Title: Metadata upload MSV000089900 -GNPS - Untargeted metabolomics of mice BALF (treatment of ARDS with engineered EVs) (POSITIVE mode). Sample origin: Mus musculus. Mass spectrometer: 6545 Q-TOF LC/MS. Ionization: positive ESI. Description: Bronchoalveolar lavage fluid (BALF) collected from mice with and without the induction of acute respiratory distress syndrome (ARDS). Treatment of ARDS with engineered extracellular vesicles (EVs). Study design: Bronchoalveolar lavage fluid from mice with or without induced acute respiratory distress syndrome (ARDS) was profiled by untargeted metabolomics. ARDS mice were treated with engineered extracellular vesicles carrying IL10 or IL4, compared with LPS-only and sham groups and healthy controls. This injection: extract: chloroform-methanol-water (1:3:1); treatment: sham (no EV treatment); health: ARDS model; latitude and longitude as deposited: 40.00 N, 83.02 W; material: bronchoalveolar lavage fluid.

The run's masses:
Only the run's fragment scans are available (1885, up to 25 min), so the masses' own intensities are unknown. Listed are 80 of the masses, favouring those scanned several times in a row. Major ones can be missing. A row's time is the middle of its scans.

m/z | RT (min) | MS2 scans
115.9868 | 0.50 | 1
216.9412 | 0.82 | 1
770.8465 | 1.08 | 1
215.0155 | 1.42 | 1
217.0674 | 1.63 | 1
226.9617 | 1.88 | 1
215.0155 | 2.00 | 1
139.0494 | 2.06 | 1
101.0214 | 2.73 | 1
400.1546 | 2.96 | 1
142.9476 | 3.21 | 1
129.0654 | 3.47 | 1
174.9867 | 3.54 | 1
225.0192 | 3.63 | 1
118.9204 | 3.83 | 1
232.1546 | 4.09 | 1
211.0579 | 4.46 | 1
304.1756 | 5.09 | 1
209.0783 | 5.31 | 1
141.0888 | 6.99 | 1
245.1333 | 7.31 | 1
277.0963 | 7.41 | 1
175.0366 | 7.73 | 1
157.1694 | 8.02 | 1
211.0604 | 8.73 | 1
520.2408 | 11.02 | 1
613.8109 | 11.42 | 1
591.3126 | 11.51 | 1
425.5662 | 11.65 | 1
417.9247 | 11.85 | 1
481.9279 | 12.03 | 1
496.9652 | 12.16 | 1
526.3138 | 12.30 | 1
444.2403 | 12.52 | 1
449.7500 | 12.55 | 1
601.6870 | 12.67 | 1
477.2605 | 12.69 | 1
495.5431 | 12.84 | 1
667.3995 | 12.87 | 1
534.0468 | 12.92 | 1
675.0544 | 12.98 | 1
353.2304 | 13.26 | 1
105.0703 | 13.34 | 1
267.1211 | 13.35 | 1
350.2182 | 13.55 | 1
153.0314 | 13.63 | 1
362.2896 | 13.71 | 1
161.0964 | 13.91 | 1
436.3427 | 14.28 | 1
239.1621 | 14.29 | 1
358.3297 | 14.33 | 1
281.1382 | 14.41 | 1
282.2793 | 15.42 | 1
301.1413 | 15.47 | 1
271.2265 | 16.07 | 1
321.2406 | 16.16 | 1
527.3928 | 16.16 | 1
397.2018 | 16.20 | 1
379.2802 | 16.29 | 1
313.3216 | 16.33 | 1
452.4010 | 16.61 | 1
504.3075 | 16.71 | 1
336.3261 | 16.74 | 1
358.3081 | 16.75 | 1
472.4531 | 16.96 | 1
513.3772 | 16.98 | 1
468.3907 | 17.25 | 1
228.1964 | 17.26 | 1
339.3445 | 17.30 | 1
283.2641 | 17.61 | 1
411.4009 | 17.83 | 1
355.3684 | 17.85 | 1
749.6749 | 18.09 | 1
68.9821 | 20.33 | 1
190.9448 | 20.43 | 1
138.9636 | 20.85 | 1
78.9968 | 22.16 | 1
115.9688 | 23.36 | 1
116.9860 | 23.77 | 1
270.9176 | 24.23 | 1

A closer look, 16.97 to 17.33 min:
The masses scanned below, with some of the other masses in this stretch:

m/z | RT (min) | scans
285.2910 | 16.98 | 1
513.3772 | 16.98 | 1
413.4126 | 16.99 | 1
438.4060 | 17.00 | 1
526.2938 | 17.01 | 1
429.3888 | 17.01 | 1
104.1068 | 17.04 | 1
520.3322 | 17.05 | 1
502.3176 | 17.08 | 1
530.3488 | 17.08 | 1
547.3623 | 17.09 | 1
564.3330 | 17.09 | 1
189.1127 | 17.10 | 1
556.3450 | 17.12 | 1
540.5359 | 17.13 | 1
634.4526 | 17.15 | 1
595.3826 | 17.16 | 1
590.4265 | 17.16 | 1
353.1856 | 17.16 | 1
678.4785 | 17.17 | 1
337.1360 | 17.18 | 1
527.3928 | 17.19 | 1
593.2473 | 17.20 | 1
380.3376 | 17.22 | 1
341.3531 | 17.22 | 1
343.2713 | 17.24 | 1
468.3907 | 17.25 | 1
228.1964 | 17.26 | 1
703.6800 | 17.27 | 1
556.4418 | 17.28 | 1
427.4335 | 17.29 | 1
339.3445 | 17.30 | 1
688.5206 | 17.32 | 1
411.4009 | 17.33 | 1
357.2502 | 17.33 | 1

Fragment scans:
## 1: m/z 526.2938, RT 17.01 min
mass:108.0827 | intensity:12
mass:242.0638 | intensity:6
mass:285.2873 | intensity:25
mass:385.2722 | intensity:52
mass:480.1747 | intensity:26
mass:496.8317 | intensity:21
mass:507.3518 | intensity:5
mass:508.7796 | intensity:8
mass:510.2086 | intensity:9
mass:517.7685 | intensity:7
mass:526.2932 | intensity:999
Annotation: Level 3: LPE 22:6 | C27H44NO7P | [M+H]+. Double-bond position and branching are not determined.
Peak formulas, by exact mass: 526.2932 C27H45NO7P+ precursor; 385.2722 C25H37O3+

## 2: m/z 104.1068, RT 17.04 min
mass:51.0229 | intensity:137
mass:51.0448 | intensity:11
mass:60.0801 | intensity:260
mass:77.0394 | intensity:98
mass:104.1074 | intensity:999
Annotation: The ion is C5H14NO+.
Peak formulas, by exact mass: 104.1074 C5H14NO+ precursor; 60.0801 C3H10N+ (loss of C2H4O)

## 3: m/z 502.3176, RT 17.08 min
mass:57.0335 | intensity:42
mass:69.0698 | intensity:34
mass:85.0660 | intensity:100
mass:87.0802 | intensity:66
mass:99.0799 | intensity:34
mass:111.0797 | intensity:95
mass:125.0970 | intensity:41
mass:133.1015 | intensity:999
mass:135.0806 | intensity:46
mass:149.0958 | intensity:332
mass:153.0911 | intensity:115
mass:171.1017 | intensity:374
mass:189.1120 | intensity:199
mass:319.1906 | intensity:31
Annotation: Likely CCCc1ccc(C2OC(C(O)CO)C3OC(c4ccc(CCC)cc4)OC(CCC)C3O2)cc1 (C29H40O6, [M+NH4]+). Likely class: Benzene and substituted derivatives.
Candidates for C29H40O6 [M+NH4]+, with the chance of each: CCCc1ccc(C2OC(C(O)CO)C3OC(c4ccc(CCC)cc4)OC(CCC)C3O2)cc1 (0.79); none of these (0.21)
Peak formulas, by exact mass: 189.1120 C9H17O4+; 171.1017 C9H15O3+; 153.0911 C9H13O2+; 149.0958 C10H13O+; 135.0806 C9H11O+; 133.1015 C10H13+; 125.0970 C8H13O+; 111.0797 C7H11O+; 87.0802 C5H11O+; 85.0660 C5H9O+; 57.0335 C3H5O+

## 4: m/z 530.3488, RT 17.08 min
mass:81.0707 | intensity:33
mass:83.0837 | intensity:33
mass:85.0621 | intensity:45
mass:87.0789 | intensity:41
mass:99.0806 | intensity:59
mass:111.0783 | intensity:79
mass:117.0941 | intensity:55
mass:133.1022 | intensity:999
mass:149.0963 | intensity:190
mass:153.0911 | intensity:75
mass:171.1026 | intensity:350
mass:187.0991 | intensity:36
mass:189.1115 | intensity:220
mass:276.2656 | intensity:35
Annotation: Likely formula C31H44O6 ([M+NH4]+, ion C31H48NO6+). Likely class: Benzene and substituted derivatives.
Peak formulas, by exact mass: 189.1115 C9H17O4+; 171.1026 C9H15O3+; 153.0911 C9H13O2+; 149.0963 C10H13O+; 133.1022 C10H13+; 111.0783 C7H11O+; 99.0806 C6H11O+; 87.0789 C5H11O+

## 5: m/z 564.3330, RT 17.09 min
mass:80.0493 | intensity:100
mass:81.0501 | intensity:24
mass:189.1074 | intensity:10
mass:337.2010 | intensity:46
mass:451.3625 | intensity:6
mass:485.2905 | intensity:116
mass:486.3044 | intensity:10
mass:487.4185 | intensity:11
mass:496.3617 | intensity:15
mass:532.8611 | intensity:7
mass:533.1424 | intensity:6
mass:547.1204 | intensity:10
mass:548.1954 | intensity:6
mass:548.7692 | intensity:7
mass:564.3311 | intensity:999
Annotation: Tentative composition C35H42N5O2+.
Candidates for C35H41N5O2 [M+H]+, with the chance of each: CCN(CC)c1ccc2c(c1)Oc1cc(N(CC)CC)ccc1C21c2ccccc2C(=O)N1CCNCc1ccc[nH]1 (0.16); none of these (0.84)
Peak formulas, by exact mass: 564.3311 C35H42N5O2+ precursor; 486.3044 C31H40N3O2+ (loss of C4H2N2); 337.2010 C20H25N4O+; 80.0493 C5H6N+

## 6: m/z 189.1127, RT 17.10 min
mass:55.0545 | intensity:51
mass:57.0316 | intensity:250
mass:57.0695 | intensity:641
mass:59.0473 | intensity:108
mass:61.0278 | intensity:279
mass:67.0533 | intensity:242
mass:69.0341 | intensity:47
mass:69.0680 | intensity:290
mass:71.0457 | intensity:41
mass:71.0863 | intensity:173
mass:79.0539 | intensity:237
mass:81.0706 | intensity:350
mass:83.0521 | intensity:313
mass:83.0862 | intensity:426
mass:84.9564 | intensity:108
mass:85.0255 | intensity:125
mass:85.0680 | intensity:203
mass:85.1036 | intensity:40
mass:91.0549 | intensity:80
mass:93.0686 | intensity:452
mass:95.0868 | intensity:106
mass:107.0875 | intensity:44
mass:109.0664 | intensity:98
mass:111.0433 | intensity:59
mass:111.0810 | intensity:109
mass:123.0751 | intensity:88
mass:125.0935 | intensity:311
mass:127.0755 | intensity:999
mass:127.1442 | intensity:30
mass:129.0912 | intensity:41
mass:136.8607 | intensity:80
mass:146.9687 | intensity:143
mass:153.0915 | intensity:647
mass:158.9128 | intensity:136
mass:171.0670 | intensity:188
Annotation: The ion is C9H17O4+.
Peak formulas, by exact mass: 153.0915 C9H13O2+ (loss of 2 H2O); 129.0912 C7H13O2+ (loss of C2H4O2); 127.0755 C7H11O2+ (loss of C2H6O2); 111.0810 C7H11O+ (loss of C2H6O3); 111.0433 C6H7O2+; 109.0664 C7H9O+; 95.0868 C7H11+ (loss of C2H6O4); 93.0686 C7H9+; 91.0549 C7H7+; 83.0862 C6H11+; 81.0706 C6H9+; 79.0539 C6H7+; 71.0863 C5H11+; 69.0680 C5H9+; 69.0341 C4H5O+; 67.0533 C5H7+; 61.0278 C2H5O2+; 59.0473 C3H7O+; 57.0695 C4H9+; 57.0316 C3H5O+; 55.0545 C4H7+

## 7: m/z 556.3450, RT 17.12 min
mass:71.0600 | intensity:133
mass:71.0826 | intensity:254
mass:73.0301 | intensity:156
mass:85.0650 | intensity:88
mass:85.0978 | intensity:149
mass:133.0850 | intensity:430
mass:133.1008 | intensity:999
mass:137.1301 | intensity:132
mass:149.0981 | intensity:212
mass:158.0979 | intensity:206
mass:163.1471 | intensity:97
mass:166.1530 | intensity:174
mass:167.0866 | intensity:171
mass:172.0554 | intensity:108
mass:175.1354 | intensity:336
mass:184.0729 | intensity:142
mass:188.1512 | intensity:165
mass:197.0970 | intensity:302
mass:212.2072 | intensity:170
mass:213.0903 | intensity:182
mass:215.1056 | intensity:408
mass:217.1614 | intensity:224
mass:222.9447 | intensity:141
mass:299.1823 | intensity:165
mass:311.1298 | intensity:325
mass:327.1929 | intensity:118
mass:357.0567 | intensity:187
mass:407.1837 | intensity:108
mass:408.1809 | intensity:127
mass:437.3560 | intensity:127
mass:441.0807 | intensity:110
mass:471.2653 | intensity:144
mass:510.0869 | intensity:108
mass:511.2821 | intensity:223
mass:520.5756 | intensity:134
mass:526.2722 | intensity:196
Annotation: Mass differences fit C2H7N to 511.2821.

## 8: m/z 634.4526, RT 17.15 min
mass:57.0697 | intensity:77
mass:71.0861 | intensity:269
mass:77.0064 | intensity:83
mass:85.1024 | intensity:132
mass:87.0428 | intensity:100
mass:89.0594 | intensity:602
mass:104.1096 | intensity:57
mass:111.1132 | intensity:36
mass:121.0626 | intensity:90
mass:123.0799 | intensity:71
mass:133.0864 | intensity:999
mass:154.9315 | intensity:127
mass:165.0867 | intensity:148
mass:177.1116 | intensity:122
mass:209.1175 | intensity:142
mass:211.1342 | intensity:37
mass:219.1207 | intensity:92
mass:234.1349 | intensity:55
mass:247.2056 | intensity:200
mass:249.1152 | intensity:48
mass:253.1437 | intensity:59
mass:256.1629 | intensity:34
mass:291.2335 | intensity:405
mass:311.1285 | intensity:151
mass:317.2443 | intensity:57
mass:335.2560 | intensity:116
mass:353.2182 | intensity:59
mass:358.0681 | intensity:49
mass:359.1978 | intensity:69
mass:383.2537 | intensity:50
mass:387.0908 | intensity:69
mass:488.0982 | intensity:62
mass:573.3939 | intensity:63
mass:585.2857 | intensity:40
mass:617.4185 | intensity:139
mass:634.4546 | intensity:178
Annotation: [M+NH4]+ of C33H60O10. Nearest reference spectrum Nonoxynol-9, CCCCCCCCCc1ccc(OCCOCCOCCOCCOCCOCCOCCOCCOCCO)cc1; the fit is partial, so an isomer is as likely. Belongs to Benzenoids / Phenol ethers.
Peak formulas, by exact mass: 634.4546 C33H64NO10+ precursor; 335.2560 C21H35O3+; 291.2335 C19H31O2+; 247.2056 C17H27O+; 211.1342 C12H19O3+; 209.1175 C12H17O3+; 177.1116 C8H17O4+; 133.0864 C6H13O3+; 121.0626 C8H9O+; 89.0594 C4H9O2+; 87.0428 C4H7O2+; 85.1024 C6H13+; 71.0861 C5H11+; 57.0697 C4H9+

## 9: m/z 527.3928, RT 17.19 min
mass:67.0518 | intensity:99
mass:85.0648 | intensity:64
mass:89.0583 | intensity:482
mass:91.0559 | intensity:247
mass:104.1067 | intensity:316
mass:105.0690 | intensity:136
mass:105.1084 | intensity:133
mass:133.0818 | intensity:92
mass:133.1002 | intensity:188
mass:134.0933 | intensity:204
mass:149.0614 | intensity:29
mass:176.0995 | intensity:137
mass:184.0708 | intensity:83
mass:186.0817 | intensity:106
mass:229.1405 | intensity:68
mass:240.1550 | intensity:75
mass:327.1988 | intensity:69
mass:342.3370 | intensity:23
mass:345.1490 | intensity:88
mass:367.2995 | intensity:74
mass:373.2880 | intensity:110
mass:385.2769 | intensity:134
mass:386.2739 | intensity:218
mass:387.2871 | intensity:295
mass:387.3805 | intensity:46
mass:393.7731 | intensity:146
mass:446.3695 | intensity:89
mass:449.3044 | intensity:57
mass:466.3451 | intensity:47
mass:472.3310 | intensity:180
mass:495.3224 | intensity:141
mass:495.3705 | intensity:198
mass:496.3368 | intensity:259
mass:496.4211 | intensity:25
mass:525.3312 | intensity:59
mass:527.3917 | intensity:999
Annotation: Mass differences fit CH4O to 495.3705.

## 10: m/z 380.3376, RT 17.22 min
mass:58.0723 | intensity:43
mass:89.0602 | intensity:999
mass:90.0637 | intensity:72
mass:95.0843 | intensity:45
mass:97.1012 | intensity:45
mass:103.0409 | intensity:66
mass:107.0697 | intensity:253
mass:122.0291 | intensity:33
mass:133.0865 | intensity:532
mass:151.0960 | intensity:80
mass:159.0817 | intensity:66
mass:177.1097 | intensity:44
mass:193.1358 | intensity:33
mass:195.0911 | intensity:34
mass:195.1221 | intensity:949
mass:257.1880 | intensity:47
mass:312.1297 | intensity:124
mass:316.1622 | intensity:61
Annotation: [M+NH4]+ of C20H42O5; a weak lead is 3,6,9,12-Tetraoxatetracosan-1-ol, CCCCCCCCCCCCOCCOCCOCCOCCO or something close to it. Likely class: Organooxygen compounds.
Peak formulas, by exact mass: 195.1221 C8H19O5+; 151.0960 C6H15O4+; 107.0697 C4H11O3+; 97.1012 C7H13+; 95.0843 C7H11+

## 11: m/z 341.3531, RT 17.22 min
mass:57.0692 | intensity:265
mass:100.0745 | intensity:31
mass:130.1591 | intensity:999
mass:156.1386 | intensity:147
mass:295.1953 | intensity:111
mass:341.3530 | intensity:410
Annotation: Likely formula C21H44N2O ([M+H]+, ion C21H45N2O+). Likely class: Organic carbonic acids and derivatives.
Candidates for C21H44N2O [M+H]+, with the chance of each: 1,1-dibutyl-3-dodecylurea, CCCCCCCCCCCCNC(=O)N(CCCC)CCCC (0.48); none of these (0.52)
Peak formulas, by exact mass: 341.3530 C21H45N2O+ precursor; 156.1386 C9H18NO+; 130.1591 C8H20N+; 57.0692 C4H9+

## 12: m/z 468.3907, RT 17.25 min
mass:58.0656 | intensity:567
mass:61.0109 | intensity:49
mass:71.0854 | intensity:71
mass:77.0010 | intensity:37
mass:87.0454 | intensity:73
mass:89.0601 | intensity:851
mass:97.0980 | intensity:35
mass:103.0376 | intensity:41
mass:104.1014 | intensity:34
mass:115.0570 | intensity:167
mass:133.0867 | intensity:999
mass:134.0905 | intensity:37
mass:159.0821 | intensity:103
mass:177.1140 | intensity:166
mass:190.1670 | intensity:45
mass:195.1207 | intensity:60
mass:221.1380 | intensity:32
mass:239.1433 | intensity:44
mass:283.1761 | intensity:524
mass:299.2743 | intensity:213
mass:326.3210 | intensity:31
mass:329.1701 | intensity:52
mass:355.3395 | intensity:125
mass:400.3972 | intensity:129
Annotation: The ion is C24H54NO7+. Likely class: Organooxygen compounds.
Peak formulas, by exact mass: 283.1761 C12H27O7+; 195.1207 C8H19O5+; 103.0376 C4H7O3+; 87.0454 C4H7O2+; 71.0854 C5H11+

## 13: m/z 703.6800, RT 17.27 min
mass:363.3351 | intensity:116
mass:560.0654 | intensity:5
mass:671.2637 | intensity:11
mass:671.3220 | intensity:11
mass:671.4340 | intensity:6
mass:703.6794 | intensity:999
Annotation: Appears at about the same time as scan 11, and together they fit one molecule, C21H44N2O, as [M+H]+ there and [2M+Na]+ here. The ion is then C42H88N4NaO2+.

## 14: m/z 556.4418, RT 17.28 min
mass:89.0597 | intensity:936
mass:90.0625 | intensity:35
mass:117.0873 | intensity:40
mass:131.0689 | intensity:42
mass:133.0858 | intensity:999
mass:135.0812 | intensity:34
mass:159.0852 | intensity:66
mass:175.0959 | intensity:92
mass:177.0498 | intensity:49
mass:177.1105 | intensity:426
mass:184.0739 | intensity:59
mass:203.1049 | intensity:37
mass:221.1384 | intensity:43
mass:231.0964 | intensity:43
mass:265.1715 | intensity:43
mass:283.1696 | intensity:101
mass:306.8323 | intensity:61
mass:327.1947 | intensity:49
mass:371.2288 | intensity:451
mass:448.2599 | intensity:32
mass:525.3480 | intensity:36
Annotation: Likely Octaethylene glycol monododecyl ether, CCCCCCCCCCCCOCCOCCOCCOCCOCCOCCOCCOCCO or a close isomer (C28H58O9, [M+NH4]+). Likely class: Organooxygen compounds.
Peak formulas, by exact mass: 371.2288 C16H35O9+; 221.1384 C10H21O5+; 177.1105 C8H17O4+; 175.0959 C8H15O4+; 133.0858 C6H13O3+; 131.0689 C6H11O3+; 89.0597 C4H9O2+

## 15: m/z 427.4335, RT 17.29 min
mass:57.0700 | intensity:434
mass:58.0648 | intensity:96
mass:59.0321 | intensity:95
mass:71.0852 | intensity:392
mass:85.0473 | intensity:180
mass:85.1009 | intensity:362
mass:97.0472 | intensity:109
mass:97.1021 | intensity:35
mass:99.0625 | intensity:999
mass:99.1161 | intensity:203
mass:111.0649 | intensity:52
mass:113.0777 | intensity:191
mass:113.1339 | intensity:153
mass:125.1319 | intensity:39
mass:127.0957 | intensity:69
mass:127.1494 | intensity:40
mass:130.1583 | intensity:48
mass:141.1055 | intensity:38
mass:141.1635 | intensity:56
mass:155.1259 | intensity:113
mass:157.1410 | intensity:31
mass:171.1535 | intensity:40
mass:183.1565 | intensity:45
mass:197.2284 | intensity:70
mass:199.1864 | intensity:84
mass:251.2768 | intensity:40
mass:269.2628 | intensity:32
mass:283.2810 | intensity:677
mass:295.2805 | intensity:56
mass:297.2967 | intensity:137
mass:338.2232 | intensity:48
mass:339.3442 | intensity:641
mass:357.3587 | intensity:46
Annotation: Unassigned.

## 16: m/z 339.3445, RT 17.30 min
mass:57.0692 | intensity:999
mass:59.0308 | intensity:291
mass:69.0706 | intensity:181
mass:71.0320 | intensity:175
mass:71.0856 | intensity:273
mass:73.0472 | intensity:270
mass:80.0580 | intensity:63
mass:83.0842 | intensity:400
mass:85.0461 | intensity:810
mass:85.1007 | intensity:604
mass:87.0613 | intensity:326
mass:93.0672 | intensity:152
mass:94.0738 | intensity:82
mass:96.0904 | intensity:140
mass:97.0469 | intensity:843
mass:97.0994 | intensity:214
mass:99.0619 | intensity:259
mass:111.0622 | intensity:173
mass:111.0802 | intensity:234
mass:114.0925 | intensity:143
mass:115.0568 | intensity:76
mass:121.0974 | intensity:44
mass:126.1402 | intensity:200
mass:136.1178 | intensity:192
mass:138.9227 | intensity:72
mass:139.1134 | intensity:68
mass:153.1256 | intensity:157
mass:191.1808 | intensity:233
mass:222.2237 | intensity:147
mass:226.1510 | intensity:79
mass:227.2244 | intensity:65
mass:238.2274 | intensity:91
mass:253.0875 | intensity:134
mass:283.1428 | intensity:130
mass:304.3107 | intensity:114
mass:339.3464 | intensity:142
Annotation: Tentative composition C22H44NO+. What was isolated is the M+1 isotope of that ion.

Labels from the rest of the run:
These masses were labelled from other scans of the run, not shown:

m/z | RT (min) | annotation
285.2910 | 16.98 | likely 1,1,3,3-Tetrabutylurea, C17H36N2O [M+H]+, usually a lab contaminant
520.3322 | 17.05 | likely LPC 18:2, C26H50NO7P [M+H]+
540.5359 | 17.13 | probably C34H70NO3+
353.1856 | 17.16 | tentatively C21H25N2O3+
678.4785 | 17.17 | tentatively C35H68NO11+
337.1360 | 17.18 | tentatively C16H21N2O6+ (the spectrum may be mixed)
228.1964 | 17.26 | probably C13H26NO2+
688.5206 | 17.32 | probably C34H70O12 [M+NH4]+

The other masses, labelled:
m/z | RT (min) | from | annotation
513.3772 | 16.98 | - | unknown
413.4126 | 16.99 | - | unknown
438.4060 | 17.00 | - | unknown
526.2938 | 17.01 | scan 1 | LPE 22:6, C27H44NO7P [M+H]+
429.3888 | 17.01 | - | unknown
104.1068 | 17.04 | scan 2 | C5H14NO+
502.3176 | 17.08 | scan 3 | likely CCCc1ccc(C2OC(C(O)CO)C3OC(c4ccc(CCC)cc4)OC(CCC)C3O2)cc1, C29H40O6 [M+NH4]+
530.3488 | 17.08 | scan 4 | probably C31H44O6 [M+NH4]+
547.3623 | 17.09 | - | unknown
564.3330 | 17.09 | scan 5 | tentatively C35H42N5O2+
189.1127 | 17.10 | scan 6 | C9H17O4+
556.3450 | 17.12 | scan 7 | unknown
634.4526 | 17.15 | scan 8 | tentatively Nonoxynol-9 or an isomer, C33H60O10 [M+NH4]+, usually a lab contaminant
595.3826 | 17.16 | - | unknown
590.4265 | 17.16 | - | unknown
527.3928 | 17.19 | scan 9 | unknown
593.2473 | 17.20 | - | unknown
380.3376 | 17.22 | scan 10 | tentatively 3,6,9,12-Tetraoxatetracosan-1-ol or an isomer, C20H42O5 [M+NH4]+, usually a lab contaminant
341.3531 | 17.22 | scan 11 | probably C21H44N2O [M+H]+
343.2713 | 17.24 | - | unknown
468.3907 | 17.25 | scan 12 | C24H54NO7+
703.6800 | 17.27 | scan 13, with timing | probably [2M+Na]+ of the molecule that gives 341.3531 (C21H44N2O)
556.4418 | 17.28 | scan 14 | likely Octaethylene glycol monododecyl ether or an isomer, C28H58O9 [M+NH4]+, usually a lab contaminant
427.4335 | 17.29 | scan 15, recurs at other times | unknown (perhaps background, or a peak's tail)
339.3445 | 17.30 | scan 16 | perhaps an isotope peak of C22H44NO+
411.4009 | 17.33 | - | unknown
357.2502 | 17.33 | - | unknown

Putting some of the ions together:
- At 17.22 min, 2 masses probably come from one molecule, C21H44N2O: 341.3531 [M+H]+ and 703.6800 [2M+Na]+.